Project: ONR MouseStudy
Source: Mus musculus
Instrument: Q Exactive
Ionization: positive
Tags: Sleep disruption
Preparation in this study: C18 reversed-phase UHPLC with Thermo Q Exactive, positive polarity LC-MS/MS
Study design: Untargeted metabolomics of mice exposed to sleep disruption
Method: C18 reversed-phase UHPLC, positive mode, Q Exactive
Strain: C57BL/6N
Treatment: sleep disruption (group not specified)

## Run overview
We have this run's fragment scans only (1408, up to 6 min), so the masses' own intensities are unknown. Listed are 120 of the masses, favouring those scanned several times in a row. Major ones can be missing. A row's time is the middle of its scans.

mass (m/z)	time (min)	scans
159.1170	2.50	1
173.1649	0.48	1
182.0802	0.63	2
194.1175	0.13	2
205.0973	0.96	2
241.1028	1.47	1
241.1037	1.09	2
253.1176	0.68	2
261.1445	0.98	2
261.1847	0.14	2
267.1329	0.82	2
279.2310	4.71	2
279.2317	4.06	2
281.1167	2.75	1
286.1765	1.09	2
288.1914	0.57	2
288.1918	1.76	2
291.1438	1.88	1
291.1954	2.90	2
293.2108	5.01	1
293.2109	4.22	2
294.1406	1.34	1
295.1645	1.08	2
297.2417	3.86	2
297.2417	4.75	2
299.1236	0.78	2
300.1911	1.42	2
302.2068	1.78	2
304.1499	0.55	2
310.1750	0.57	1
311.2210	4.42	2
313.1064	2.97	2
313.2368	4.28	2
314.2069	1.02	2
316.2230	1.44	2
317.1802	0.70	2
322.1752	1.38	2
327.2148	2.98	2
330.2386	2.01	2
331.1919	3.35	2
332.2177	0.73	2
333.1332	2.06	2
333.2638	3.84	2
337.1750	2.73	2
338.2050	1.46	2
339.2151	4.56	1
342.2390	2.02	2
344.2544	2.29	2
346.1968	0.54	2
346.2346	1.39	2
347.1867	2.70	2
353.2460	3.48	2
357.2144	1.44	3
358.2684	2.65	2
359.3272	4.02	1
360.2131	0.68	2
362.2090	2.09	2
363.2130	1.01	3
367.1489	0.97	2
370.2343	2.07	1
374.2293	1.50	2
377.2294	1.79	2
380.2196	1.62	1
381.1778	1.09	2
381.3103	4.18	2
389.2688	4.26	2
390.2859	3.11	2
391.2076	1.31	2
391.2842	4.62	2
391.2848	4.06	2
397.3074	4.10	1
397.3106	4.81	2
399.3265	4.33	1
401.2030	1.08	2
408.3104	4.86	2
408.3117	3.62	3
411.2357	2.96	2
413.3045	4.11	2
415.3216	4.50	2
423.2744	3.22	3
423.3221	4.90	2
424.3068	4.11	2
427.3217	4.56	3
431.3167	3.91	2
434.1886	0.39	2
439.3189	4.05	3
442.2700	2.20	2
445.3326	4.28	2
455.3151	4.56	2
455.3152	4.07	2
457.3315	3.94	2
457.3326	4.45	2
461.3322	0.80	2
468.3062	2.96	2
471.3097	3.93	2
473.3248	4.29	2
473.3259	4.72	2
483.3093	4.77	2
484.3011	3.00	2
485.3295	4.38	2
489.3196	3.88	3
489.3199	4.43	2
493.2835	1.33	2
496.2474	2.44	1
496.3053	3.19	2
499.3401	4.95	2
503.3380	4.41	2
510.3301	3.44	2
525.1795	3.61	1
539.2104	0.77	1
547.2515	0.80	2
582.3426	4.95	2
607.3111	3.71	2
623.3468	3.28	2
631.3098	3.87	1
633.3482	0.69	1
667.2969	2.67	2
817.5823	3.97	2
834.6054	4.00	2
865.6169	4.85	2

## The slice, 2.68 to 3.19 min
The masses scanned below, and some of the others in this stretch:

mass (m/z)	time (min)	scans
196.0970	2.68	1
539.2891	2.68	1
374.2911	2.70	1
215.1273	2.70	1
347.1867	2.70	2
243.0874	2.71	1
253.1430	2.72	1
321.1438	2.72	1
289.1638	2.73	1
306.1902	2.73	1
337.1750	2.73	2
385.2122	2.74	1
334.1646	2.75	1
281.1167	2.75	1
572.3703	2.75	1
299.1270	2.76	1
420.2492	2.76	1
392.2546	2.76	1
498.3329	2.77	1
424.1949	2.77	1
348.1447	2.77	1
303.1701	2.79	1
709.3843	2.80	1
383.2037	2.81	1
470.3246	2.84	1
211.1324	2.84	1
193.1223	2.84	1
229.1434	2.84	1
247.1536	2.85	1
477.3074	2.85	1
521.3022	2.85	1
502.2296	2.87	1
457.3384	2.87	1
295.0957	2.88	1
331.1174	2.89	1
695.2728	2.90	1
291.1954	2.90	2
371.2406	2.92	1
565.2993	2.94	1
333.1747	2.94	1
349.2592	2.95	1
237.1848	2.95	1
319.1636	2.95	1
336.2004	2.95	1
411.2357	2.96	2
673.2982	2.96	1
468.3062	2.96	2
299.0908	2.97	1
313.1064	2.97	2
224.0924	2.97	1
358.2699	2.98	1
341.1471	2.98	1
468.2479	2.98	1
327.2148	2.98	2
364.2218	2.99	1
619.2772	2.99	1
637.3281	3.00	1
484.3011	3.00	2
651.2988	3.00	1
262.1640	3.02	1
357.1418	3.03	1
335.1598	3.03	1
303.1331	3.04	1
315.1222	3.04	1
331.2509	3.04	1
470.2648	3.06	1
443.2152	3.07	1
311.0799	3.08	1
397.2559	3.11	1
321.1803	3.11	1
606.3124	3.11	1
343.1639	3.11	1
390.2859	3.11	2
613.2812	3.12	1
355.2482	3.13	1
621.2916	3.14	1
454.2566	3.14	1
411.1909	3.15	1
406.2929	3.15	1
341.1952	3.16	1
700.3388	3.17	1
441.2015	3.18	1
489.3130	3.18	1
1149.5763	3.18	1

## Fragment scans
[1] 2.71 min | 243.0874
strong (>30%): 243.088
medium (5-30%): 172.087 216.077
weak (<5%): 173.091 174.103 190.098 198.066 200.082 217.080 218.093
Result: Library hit: lumichrome; C12H10N4O2; [M+H]+; Cc1cc2nc3[nH]c(=O)[nH]c(=O)c3nc2cc1C. (Organoheterocyclic compounds / Pteridines and derivatives).
Peak assignments: m/z 172.087 C10H10N3+ (loss of C2HNO2); m/z 198.066 C11H8N3O+ (loss of CH3NO); m/z 200.082 C11H10N3O+ (loss of HNCO); m/z 216.077 C11H10N3O2+ (loss of HCN); m/z 243.088 precursor

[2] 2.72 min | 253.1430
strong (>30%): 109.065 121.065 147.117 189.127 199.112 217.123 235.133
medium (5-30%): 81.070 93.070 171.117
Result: Ion formula C14H21O4+; adduct and structure open.
Peak assignments: m/z 81.070 C6H9+ (loss of C8H12O4); m/z 93.070 C7H9+ (loss of C7H12O4); m/z 109.065 C7H9O+ (loss of C7H12O3); m/z 121.065 C8H9O+ (loss of C6H12O3); m/z 147.117 C11H15+ (loss of C3H6O4); m/z 171.117 C13H15+; m/z 189.127 C13H17O+ (loss of CH2O2 + H2O); m/z 199.112 C14H15O+ (loss of 3 H2O); m/z 217.123 C14H17O2+ (loss of 2 H2O); m/z 235.133 C14H19O3+ (loss of H2O)

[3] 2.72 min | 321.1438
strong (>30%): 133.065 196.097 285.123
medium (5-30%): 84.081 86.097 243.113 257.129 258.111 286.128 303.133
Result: Best ion formula, uncertain: C16H21N2O5+.
Peak assignments: m/z 84.081 C5H10N+; m/z 86.097 C5H12N+; m/z 133.065 C9H9O+ (loss of C7H12N2O4); m/z 196.097 C10H14NO3+ (loss of C6H7NO2); m/z 243.113 C14H15N2O2+ (loss of C2H6O3); m/z 257.129 C15H17N2O2+ (loss of CH2O2 + H2O); m/z 258.111 C15H16NO3+ (loss of CH5NO2); m/z 285.123 C16H17N2O3+ (loss of 2 H2O); m/z 303.133 C16H19N2O4+ (loss of H2O)

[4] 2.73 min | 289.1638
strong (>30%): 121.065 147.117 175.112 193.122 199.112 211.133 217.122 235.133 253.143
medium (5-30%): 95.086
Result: Likely formula C14H24O6 ([M+H]+, ion C14H25O6+).
Candidates for C14H24O6 [M+H]+, with the chance of each: 30% 3,10-dihydroxy-4,9-dimethyldodec-6-enedioic acid, CC(CC=CCC(C)C(O)CC(=O)O)C(O)CC(=O)O; 70% not listed
Peak assignments: m/z 95.086 C7H11+ (loss of C7H14O6); m/z 121.065 C8H9O+; m/z 147.117 C11H15+; m/z 175.112 C12H15O+; m/z 193.122 C12H17O2+; m/z 199.112 C14H15O+; m/z 211.133 C12H19O3+ (loss of C2H6O3); m/z 217.122 C14H17O2+; m/z 235.133 C14H19O3+ (loss of 3 H2O); m/z 253.143 C14H21O4+ (loss of 2 H2O)

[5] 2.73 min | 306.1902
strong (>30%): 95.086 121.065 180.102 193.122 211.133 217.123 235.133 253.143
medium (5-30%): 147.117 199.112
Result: Comes out with scan 4, and the two masses fit one molecule, C14H24O6, as [M+H]+ there and [M+NH4]+ here. The ion is then C14H28NO6+.
Candidates for C14H24O6 [M+NH4]+, with the chance of each: 29% 3,10-dihydroxy-4,9-dimethyldodec-6-enedioic acid, CC(CC=CCC(C)C(O)CC(=O)O)C(O)CC(=O)O; 71% not listed
Peak assignments: m/z 95.086 C7H11+; m/z 121.065 C8H9O+; m/z 147.117 C11H15+; m/z 193.122 C12H17O2+; m/z 211.133 C12H19O3+; m/z 217.123 C14H17O2+; m/z 235.133 C14H19O3+; m/z 253.143 C14H21O4+ (loss of 2 H2O + NH3)

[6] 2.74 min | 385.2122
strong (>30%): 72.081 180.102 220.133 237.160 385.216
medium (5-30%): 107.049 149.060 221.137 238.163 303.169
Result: Ion formula C22H29N2O4+; adduct and structure open.
Peak assignments: m/z 72.081 C4H10N+; m/z 107.049 C7H7O+; m/z 149.060 C9H9O2+; m/z 180.102 C10H14NO2+; m/z 220.133 C13H18NO2+ (loss of C9H11NO2); m/z 237.160 C13H21N2O2+ (loss of C9H8O2); m/z 303.169 C17H23N2O3+ (loss of C5H6O); m/z 385.216 precursor

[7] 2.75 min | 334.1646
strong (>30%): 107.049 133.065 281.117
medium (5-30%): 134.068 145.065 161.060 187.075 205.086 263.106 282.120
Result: Likely formula C18H20O5 ([M+NH4]+, ion C18H24NO5+).
Peak assignments: m/z 107.049 C7H7O+; m/z 133.065 C9H9O+; m/z 145.065 C10H9O+ (loss of C8H15NO4); m/z 161.060 C10H9O2+ (loss of C8H15NO3); m/z 187.075 C12H11O2+ (loss of C6H13NO3); m/z 205.086 C12H13O3+ (loss of C6H11NO2); m/z 263.106 C18H15O2+; m/z 281.117 C18H17O3+ (loss of 2 H2O + NH3)

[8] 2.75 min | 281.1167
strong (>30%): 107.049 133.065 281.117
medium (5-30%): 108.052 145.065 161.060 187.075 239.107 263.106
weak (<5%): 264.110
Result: Appears at about the same time as scan 7, and the two masses fit one molecule, C18H20O5, as [M+NH4]+ there and [M+H-2H2O]+ here. So this ion is probably C18H17O3+.
Peak assignments: m/z 107.049 C7H7O+ (loss of C11H10O2); m/z 133.065 C9H9O+ (loss of C9H8O2); m/z 145.065 C10H9O+ (loss of C8H8O2); m/z 161.060 C10H9O2+ (loss of C8H8O); m/z 187.075 C12H11O2+ (loss of C6H6O); m/z 239.107 C16H15O2+ (loss of C2H2O); m/z 263.106 C18H15O2+ (loss of H2O); m/z 281.117 precursor

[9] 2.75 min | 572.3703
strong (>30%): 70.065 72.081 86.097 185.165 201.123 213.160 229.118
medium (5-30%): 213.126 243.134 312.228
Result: Best ion formula, uncertain: C30H55NO7P+. This spectrum alone may not be enough to confirm it.
Peak assignments: m/z 70.065 C4H8N+; m/z 72.081 C4H10N+; m/z 86.097 C5H12N+; m/z 213.126 C8H22O4P+; m/z 312.228 C14H35NO4P+

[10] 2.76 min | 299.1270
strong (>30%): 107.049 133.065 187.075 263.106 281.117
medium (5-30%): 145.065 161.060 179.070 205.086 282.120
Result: Elutes with scan 7, and together they fit one molecule, C18H20O5, as [M+NH4]+ there and [M+H-H2O]+ here. Going by this scan only: Tentative: Enterolactone (C18H18O4, [M+H]+), O=C1OCC(Cc2cccc(O)c2)C1Cc1cccc(O)c1, or a close isomer. Belongs to Lignans, neolignans and related compounds / Furanoid lignans.
Peak assignments: m/z 107.049 C7H7O+ (loss of C11H12O3); m/z 133.065 C9H9O+ (loss of C9H10O3); m/z 145.065 C10H9O+ (loss of C8H10O3); m/z 161.060 C10H9O2+ (loss of C8H10O2); m/z 179.070 C10H11O3+ (loss of C8H8O); m/z 187.075 C12H11O2+ (loss of C6H8O2); m/z 205.086 C12H13O3+ (loss of C6H6O); m/z 263.106 C18H15O2+ (loss of 2 H2O); m/z 281.117 C18H17O3+ (loss of H2O)

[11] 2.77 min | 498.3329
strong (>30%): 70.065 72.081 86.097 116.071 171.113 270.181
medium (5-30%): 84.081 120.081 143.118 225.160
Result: Fragments with one fitting formula: 120.081 C8H10N+, 116.071 C5H10NO2+, 86.097 C5H12N+, 84.081 C5H10N+, 72.081 C4H10N+, 70.065 C4H8N+. Often a marker: 120.081 (phenylalanine immonium), 86.097 (leucine or isoleucine immonium), 84.081 (lysine or pipecolate immonium); isomers are possible. Formula candidates: C29H44N3O4+, score 0.25. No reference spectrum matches.

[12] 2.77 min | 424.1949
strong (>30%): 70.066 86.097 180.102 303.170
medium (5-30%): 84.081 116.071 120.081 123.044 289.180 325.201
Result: Best ion formula, uncertain: C21H30NO8+. This ion alone may not settle the call.
Peak assignments: m/z 123.044 C7H7O2+; m/z 180.102 C10H14NO2+; m/z 289.180 C18H25O3+ (loss of C3H5NO5); m/z 325.201 C18H29O5+ (loss of C3HNO3)

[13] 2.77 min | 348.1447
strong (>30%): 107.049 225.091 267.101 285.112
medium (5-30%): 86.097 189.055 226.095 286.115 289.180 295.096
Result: Likely formula C18H18O6 ([M+NH4]+, ion C18H22NO6+).
Peak assignments: m/z 107.049 C7H7O+; m/z 189.055 C11H9O3+ (loss of C7H13NO3); m/z 225.091 C15H13O2+ (loss of C3H9NO4); m/z 267.101 C17H15O3+; m/z 285.112 C17H17O4+ (loss of CH5NO2); m/z 295.096 C18H15O4+ (loss of 2 H2O + NH3)

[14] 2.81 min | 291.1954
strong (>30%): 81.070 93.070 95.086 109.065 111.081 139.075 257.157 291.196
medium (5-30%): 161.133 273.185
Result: Formula only (level 4): ion C18H27O3+; adduct uncertain.
Peak assignments: m/z 81.070 C6H9+; m/z 93.070 C7H9+ (loss of C11H18O3); m/z 95.086 C7H11+ (loss of C11H16O3); m/z 109.065 C7H9O+ (loss of C11H18O2); m/z 111.081 C7H11O+ (loss of C11H16O2); m/z 139.075 C8H11O2+ (loss of C10H16O); m/z 161.133 C12H17+ (loss of C6H10O3); m/z 273.185 C18H25O2+ (loss of H2O); m/z 291.196 precursor

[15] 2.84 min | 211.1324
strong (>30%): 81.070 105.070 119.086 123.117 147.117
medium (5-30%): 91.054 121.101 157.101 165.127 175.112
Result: Ion formula C12H19O3+; adduct and structure open. May be an in-source fragment.
Peak assignments: m/z 81.070 C6H9+ (loss of C6H10O3); m/z 91.054 C7H7+ (loss of C5H12O3); m/z 105.070 C8H9+ (loss of C4H10O3); m/z 119.086 C9H11+ (loss of C3H8O3); m/z 123.117 C9H15+ (loss of C3H4O3); m/z 147.117 C11H15+ (loss of CH2O2 + H2O); m/z 157.101 C12H13+ (loss of 3 H2O); m/z 165.127 C11H17O+ (loss of CH2O2); m/z 175.112 C12H15O+ (loss of 2 H2O)

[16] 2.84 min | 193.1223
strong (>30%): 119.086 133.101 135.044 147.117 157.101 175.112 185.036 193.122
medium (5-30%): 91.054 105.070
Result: Ion formula C12H17O2+; adduct and structure open. May be an in-source fragment.
Peak assignments: m/z 91.054 C7H7+ (loss of C5H10O2); m/z 105.070 C8H9+ (loss of C4H8O2); m/z 119.086 C9H11+ (loss of C3H6O2); m/z 135.044 C8H7O2+ (loss of C4H10); m/z 147.117 C11H15+ (loss of CH2O2); m/z 157.101 C12H13+ (loss of 2 H2O); m/z 175.112 C12H15O+ (loss of H2O); m/z 193.122 precursor

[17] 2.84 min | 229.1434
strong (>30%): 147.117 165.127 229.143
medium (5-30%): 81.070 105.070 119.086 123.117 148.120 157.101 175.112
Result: Ion formula C12H21O4+; adduct and structure open.
Peak assignments: m/z 81.070 C6H9+ (loss of C6H12O4); m/z 105.070 C8H9+; m/z 119.086 C9H11+; m/z 123.117 C9H15+ (loss of C3H6O4); m/z 147.117 C11H15+; m/z 157.101 C12H13+; m/z 165.127 C11H17O+ (loss of CH2O2 + H2O); m/z 175.112 C12H15O+ (loss of 3 H2O); m/z 229.143 precursor

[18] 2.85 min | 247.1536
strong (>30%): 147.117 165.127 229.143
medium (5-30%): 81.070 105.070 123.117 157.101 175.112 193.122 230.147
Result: Likely formula C12H22O5 ([M+H]+, ion C12H23O5+).
Peak assignments: m/z 81.070 C6H9+ (loss of C6H14O5); m/z 105.070 C8H9+; m/z 123.117 C9H15+ (loss of C3H8O5); m/z 147.117 C11H15+; m/z 157.101 C12H13+; m/z 165.127 C11H17O+; m/z 175.112 C12H15O+; m/z 193.122 C12H17O2+ (loss of 3 H2O); m/z 229.143 C12H21O4+ (loss of H2O)

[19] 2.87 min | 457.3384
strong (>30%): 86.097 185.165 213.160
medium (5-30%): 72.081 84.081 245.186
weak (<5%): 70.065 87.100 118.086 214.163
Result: Likely formula C23H44N4O5 ([M+H]+, ion C23H45N4O5+).
Peak assignments: m/z 70.065 C4H8N+; m/z 72.081 C4H10N+; m/z 84.081 C5H10N+; m/z 86.097 C5H12N+; m/z 185.165 C10H21N2O+; m/z 213.160 C11H21N2O2+; m/z 245.186 C12H25N2O3+

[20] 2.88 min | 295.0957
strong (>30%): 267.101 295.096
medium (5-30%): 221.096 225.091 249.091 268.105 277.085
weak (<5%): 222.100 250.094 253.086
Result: Ion formula C18H15O4+; adduct and structure open.
Peak assignments: m/z 221.096 C16H13O+ (loss of C2H2O3); m/z 225.091 C15H13O2+ (loss of C3H2O2); m/z 249.091 C17H13O2+ (loss of CH2O2); m/z 253.086 C16H13O3+ (loss of C2H2O); m/z 267.101 C17H15O3+ (loss of CO); m/z 277.085 C18H13O3+ (loss of H2O); m/z 295.096 precursor

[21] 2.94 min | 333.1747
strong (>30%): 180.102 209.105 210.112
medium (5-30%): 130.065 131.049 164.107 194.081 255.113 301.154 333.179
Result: Fragments with one fitting formula: 130.065 C9H8N+. Often a marker: 130.065 (indole methylene); isomers are possible. No formula scored well. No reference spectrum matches.

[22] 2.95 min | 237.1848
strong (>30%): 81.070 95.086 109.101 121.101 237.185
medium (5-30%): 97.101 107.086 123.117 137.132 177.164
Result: Likely formula C15H24O2 ([M+H]+, ion C15H25O2+).
Peak assignments: m/z 81.070 C6H9+ (loss of C9H16O2); m/z 95.086 C7H11+ (loss of C8H14O2); m/z 97.101 C7H13+ (loss of C8H12O2); m/z 107.086 C8H11+ (loss of C7H14O2); m/z 109.101 C8H13+ (loss of C7H12O2); m/z 123.117 C9H15+ (loss of C6H10O2); m/z 137.132 C10H17+ (loss of C5H8O2); m/z 177.164 C13H21+ (loss of C2H4O2); m/z 237.185 precursor

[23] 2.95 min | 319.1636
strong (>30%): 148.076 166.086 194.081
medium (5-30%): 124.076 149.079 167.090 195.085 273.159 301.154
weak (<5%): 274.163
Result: Likely formula C17H22N2O4 ([M+H]+, ion C17H23N2O4+).
Peak assignments: m/z 124.076 C7H10NO+ (loss of C10H13NO3); m/z 148.076 C9H10NO+ (loss of C8H13NO3); m/z 166.086 C9H12NO2+ (loss of C8H11NO2); m/z 194.081 C10H12NO3+ (loss of C7H11NO); m/z 273.159 C16H21N2O2+ (loss of CH2O2); m/z 301.154 C17H21N2O3+ (loss of H2O)

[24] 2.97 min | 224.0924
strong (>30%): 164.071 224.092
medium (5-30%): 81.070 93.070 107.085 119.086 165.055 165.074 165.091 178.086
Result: Best ion formula, uncertain: C11H14NO4+.
Peak assignments: m/z 81.070 C6H9+ (loss of C5H5NO4); m/z 93.070 C7H9+ (loss of C4H5NO4); m/z 107.085 C8H11+ (loss of C3H3NO4); m/z 119.086 C9H11+ (loss of C2H3NO4); m/z 164.071 C9H10NO2+ (loss of C2H4O2); m/z 165.055 C9H9O3+ (loss of C2H5NO); m/z 165.091 C10H13O2+ (loss of CHNO2); m/z 178.086 C10H12NO2+ (loss of CH2O2); m/z 224.092 precursor

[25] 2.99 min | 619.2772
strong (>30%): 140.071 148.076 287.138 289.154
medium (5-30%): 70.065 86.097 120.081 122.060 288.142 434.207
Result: Likely formula C33H38N4O8 ([M+H]+, ion C33H39N4O8+). Likely class: Tetrapyrroles and derivatives.
Candidates for C33H38N4O8 [M+H]+, with the chance of each: 19% C=CC1=C(C)C(Cc2[nH]c(C3c4[nH]c(CC5NC(=O)C(C)=C5CCO)c(C)c4C(=O)C3C(=O)O)c(CCC(=O)O)c2C)NC1=O (in silico); 81% not listed
Peak assignments: m/z 70.065 C4H8N+; m/z 86.097 C5H12N+; m/z 120.081 C8H10N+; m/z 122.060 C7H8NO+; m/z 140.071 C7H10NO2+; m/z 148.076 C9H10NO+; m/z 287.138 C16H19N2O3+; m/z 289.154 C16H21N2O3+; m/z 434.207 C25H28N3O4+ (loss of C8H11NO4)

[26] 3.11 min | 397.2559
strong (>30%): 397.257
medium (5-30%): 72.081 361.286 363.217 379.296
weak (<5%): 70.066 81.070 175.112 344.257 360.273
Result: Fragments with one fitting formula: 81.070 C6H9+, 72.081 C4H10N+, 70.066 C4H8N+. Often a marker: 70.066 (proline immonium); isomers are possible. No formula scored well. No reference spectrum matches.

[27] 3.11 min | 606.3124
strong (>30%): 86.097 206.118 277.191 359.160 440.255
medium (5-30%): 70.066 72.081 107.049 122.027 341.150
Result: Fragments with one fitting formula: 86.097 C5H12N+, 72.081 C4H10N+, 70.066 C4H8N+. Often a marker: 86.097 (leucine or isoleucine immonium), 70.066 (proline immonium); isomers are possible. No formula scored well. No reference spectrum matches.

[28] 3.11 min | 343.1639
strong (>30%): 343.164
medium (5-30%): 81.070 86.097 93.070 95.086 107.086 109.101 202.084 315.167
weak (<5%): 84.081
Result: Likely formula C17H24N2O4 ([M+Na]+, ion C17H24N2NaO4+). This ion alone may not settle the call.
Peak assignments: m/z 81.070 C6H9+; m/z 84.081 C5H10N+; m/z 86.097 C5H12N+; m/z 93.070 C7H9+; m/z 95.086 C7H11+; m/z 107.086 C8H11+; m/z 109.101 C8H13+; m/z 202.084 C10H13NNaO2+ (loss of C7H11NO2); m/z 315.167 C16H24N2NaO3+ (loss of CO); m/z 343.164 precursor

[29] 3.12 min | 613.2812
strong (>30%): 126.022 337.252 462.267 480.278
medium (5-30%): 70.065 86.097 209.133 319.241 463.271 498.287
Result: Tentatively 3-Sulfocholyltaurine, CC(CCC(=O)NCCS(=O)(=O)O)C1CCC2C3C(O)CC4CC(OS(=O)(=O)O)CCC4(C)C3CC(O)C12C or a related isomer (C26H45NO10S2, [M+NH4]+). Likely class: Steroids and steroid derivatives.
Candidates for C26H45NO10S2 [M+NH4]+, with the chance of each: 28% 3-Sulfocholyltaurine, CC(CCC(=O)NCCS(=O)(=O)O)C1CCC2C3C(O)CC4CC(OS(=O)(=O)O)CCC4(C)C3CC(O)C12C; 14% CC(CCC(=O)NCCS(=O)(=O)O)C1CCC2C3C(OS(=O)(=O)O)CC4CC(O)CCC4(C)C3CC(O)C12C; 3% CC(CCC(=O)NCCS(=O)(=O)O)C1CCC2C3C(O)CC4CC(O)CCC4(C)C3CC(OS(=O)(=O)O)C12C (in silico); 55% not listed
Peak assignments: m/z 70.065 C4H8N+; m/z 86.097 C5H12N+; m/z 126.022 C2H8NO3S+; m/z 462.267 C22H40NO9+ (loss of C4H9NOS2)

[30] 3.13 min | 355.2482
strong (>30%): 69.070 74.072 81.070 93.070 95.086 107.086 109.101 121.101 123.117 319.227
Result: Neutral losses: 2 H2O to 319.227. Fragments with one fitting formula: 123.117 C9H15+, 109.101 C8H13+, 107.086 C8H11+, 95.086 C7H11+, 93.070 C7H9+, 81.070 C6H9+, 74.072 C2H8N3+, 69.070 C5H9+. No formula scored well. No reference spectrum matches.

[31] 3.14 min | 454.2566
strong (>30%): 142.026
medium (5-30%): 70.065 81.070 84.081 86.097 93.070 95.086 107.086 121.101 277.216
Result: Fragments with one fitting formula: 107.086 C8H11+, 95.086 C7H11+, 93.070 C7H9+, 86.097 C5H12N+, 84.081 C5H10N+, 81.070 C6H9+, 70.065 C4H8N+. Often a marker: 84.081 (lysine or pipecolate immonium); isomers are possible. Formula candidates: C20H41NO8P+, score 0.20. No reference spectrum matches.

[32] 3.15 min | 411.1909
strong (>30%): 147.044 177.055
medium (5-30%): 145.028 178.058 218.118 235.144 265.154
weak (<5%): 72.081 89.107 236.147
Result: [M+H]+ of C23H26N2O5, probably COc1cc(C=CC(=O)NCCCCNC(=O)C=Cc2ccc(O)cc2)ccc1O. Likely class: Cinnamic acids and derivatives.
Candidates for C23H26N2O5 [M+H]+, with the chance of each: 72% COc1cc(C=CC(=O)NCCCCNC(=O)C=Cc2ccc(O)cc2)ccc1O; 4% Coumaroyl feruloylputrescine, COc1cc(C=CC(=O)N(CCCCN)C(=O)C=Cc2ccc(O)cc2)ccc1O; 24% not listed
Peak assignments: m/z 72.081 C4H10N+; m/z 89.107 C4H13N2+; m/z 145.028 C9H5O2+; m/z 147.044 C9H7O2+ coumaroyl acylium; m/z 177.055 C10H9O3+ feruloyl acylium; m/z 218.118 C13H16NO2+ (piece *CCCCNC(=O)C=Cc1ccc(O)cc1); m/z 235.144 C13H19N2O2+ (piece *NCCCCNC(=O)C=Cc1ccc(O)cc1); m/z 265.154 C14H21N2O3+ (loss of C9H6O2)

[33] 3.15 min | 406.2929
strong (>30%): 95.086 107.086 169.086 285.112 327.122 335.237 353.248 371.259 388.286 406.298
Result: Best ion formula, uncertain: C24H40NO4+. Likely class: Steroids and steroid derivatives.
Peak assignments: m/z 95.086 C7H11+; m/z 107.086 C8H11+; m/z 169.086 C9H13O3+; m/z 335.237 C24H31O+; m/z 353.248 C24H33O2+ (loss of 2 H2O + NH3); m/z 371.259 C24H35O3+ (loss of H2O + NH3); m/z 388.286 C24H38NO3+ (loss of H2O); m/z 406.298 precursor

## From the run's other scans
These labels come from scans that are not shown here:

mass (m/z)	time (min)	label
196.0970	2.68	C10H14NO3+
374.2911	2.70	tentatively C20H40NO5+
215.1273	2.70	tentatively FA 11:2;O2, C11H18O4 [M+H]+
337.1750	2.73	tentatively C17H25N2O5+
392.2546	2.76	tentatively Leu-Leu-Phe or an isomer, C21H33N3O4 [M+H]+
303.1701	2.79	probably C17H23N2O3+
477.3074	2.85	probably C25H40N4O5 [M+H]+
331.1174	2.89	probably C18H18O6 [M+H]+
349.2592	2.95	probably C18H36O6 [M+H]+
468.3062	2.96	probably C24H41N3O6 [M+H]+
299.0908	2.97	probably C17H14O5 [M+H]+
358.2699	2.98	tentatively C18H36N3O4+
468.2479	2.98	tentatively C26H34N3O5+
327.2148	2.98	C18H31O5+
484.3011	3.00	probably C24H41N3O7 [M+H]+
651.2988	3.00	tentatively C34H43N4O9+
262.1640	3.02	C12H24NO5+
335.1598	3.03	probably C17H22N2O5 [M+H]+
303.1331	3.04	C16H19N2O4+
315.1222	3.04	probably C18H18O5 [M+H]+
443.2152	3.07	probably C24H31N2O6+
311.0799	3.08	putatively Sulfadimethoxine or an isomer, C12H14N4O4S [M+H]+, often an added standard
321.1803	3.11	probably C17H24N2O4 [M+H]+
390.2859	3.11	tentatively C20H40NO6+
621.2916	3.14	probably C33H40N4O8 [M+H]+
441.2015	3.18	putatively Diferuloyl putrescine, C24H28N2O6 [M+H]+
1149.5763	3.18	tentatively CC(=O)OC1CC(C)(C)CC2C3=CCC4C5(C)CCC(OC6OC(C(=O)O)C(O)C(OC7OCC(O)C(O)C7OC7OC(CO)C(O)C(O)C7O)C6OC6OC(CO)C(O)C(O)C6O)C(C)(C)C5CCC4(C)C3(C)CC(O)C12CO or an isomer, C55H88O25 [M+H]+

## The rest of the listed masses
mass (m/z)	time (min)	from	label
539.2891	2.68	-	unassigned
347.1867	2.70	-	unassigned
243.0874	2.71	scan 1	putatively lumichrome, C12H10N4O2 [M+H]+
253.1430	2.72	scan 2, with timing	probably [M+H-2H2O]+ of the molecule that gives 289.1638 (C14H24O6)
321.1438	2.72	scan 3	tentatively C16H21N2O5+
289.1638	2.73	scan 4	probably C14H24O6 [M+H]+
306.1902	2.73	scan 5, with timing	probably [M+NH4]+ of the molecule that gives 289.1638 (C14H24O6)
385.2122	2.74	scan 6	C22H29N2O4+
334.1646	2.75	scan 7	probably C18H20O5 [M+NH4]+
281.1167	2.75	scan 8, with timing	probably [M+H-H2O]+ of the molecule that gives 299.1270 (tentatively Enterolactone or an isomer)
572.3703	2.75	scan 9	tentatively C30H55NO7P+
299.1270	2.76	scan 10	tentatively Enterolactone or an isomer, C18H18O4 [M+H]+
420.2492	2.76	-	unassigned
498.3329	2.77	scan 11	unassigned
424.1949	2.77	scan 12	tentatively C21H30NO8+
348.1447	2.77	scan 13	probably C18H18O6 [M+NH4]+
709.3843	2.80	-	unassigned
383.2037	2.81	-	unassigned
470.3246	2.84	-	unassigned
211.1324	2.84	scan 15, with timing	probably [M+H-2H2O]+ of the molecule that gives 247.1536 (C12H22O5)
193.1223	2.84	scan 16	C12H17O2+
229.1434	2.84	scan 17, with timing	probably [M+H-H2O]+ of the molecule that gives 247.1536 (C12H22O5)
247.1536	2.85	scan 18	probably C12H22O5 [M+H]+
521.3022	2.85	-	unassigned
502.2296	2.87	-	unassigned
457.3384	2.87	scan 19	probably C23H44N4O5 [M+H]+
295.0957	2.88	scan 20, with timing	probably [M+H-2H2O]+ of the molecule that gives 331.1174 (C18H18O6)
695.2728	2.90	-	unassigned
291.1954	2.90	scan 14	C18H27O3+
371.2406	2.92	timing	probably [M+Na]+ of the molecule that gives 349.2592 (C18H36O6)
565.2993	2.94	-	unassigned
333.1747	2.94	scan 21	unassigned
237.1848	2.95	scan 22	probably C15H24O2 [M+H]+
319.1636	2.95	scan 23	probably C17H22N2O4 [M+H]+
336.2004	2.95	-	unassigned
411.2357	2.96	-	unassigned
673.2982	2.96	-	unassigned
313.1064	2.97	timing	probably [M+H-H2O]+ of the molecule that gives 331.1174 (C18H18O6)
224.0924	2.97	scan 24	tentatively C11H14NO4+
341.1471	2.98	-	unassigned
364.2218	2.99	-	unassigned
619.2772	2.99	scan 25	probably C33H38N4O8 [M+H]+
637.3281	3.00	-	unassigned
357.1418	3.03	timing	probably [M+Na]+ of the molecule that gives 335.1598 (C17H22N2O5)
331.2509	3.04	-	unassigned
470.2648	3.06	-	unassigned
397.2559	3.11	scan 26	unassigned
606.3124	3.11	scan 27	unassigned
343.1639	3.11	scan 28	probably C17H24N2O4 [M+Na]+
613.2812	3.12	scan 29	tentatively 3-Sulfocholyltaurine or an isomer, C26H45NO10S2 [M+NH4]+
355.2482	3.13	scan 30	unassigned
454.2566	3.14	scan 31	unassigned
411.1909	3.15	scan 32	likely COc1cc(C=CC(=O)NCCCCNC(=O)C=Cc2ccc(O)cc2)ccc1O, C23H26N2O5 [M+H]+
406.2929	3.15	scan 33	tentatively C24H40NO4+
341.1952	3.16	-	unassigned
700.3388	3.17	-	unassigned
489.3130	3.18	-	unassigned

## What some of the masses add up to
- At 2.73 min, 3 masses probably come from one molecule, C14H24O6: 289.1638 [M+H]+, 306.1902 [M+NH4]+ and 253.1430 [M+H-2H2O]+.
- At 2.76 min, 2 masses probably come from one molecule, tentatively Enterolactone or an isomer (C18H18O4): 299.1270 [M+H]+ and 281.1167 [M+H-H2O]+.
- At 2.85 min, 3 masses probably come from one molecule, C12H22O5: 247.1536 [M+H]+, 229.1434 [M+H-H2O]+ and 211.1324 [M+H-2H2O]+.
- At 2.89 min, 3 masses probably come from one molecule, C18H18O6: 331.1174 [M+H]+, 313.1064 [M+H-H2O]+ and 295.0957 [M+H-2H2O]+.
- At 2.95 min, 2 masses probably come from one molecule, C18H36O6: 349.2592 [M+H]+ and 371.2406 [M+Na]+.
- At 3.03 min, 2 masses probably come from one molecule, C17H22N2O5: 335.1598 [M+H]+ and 357.1418 [M+Na]+.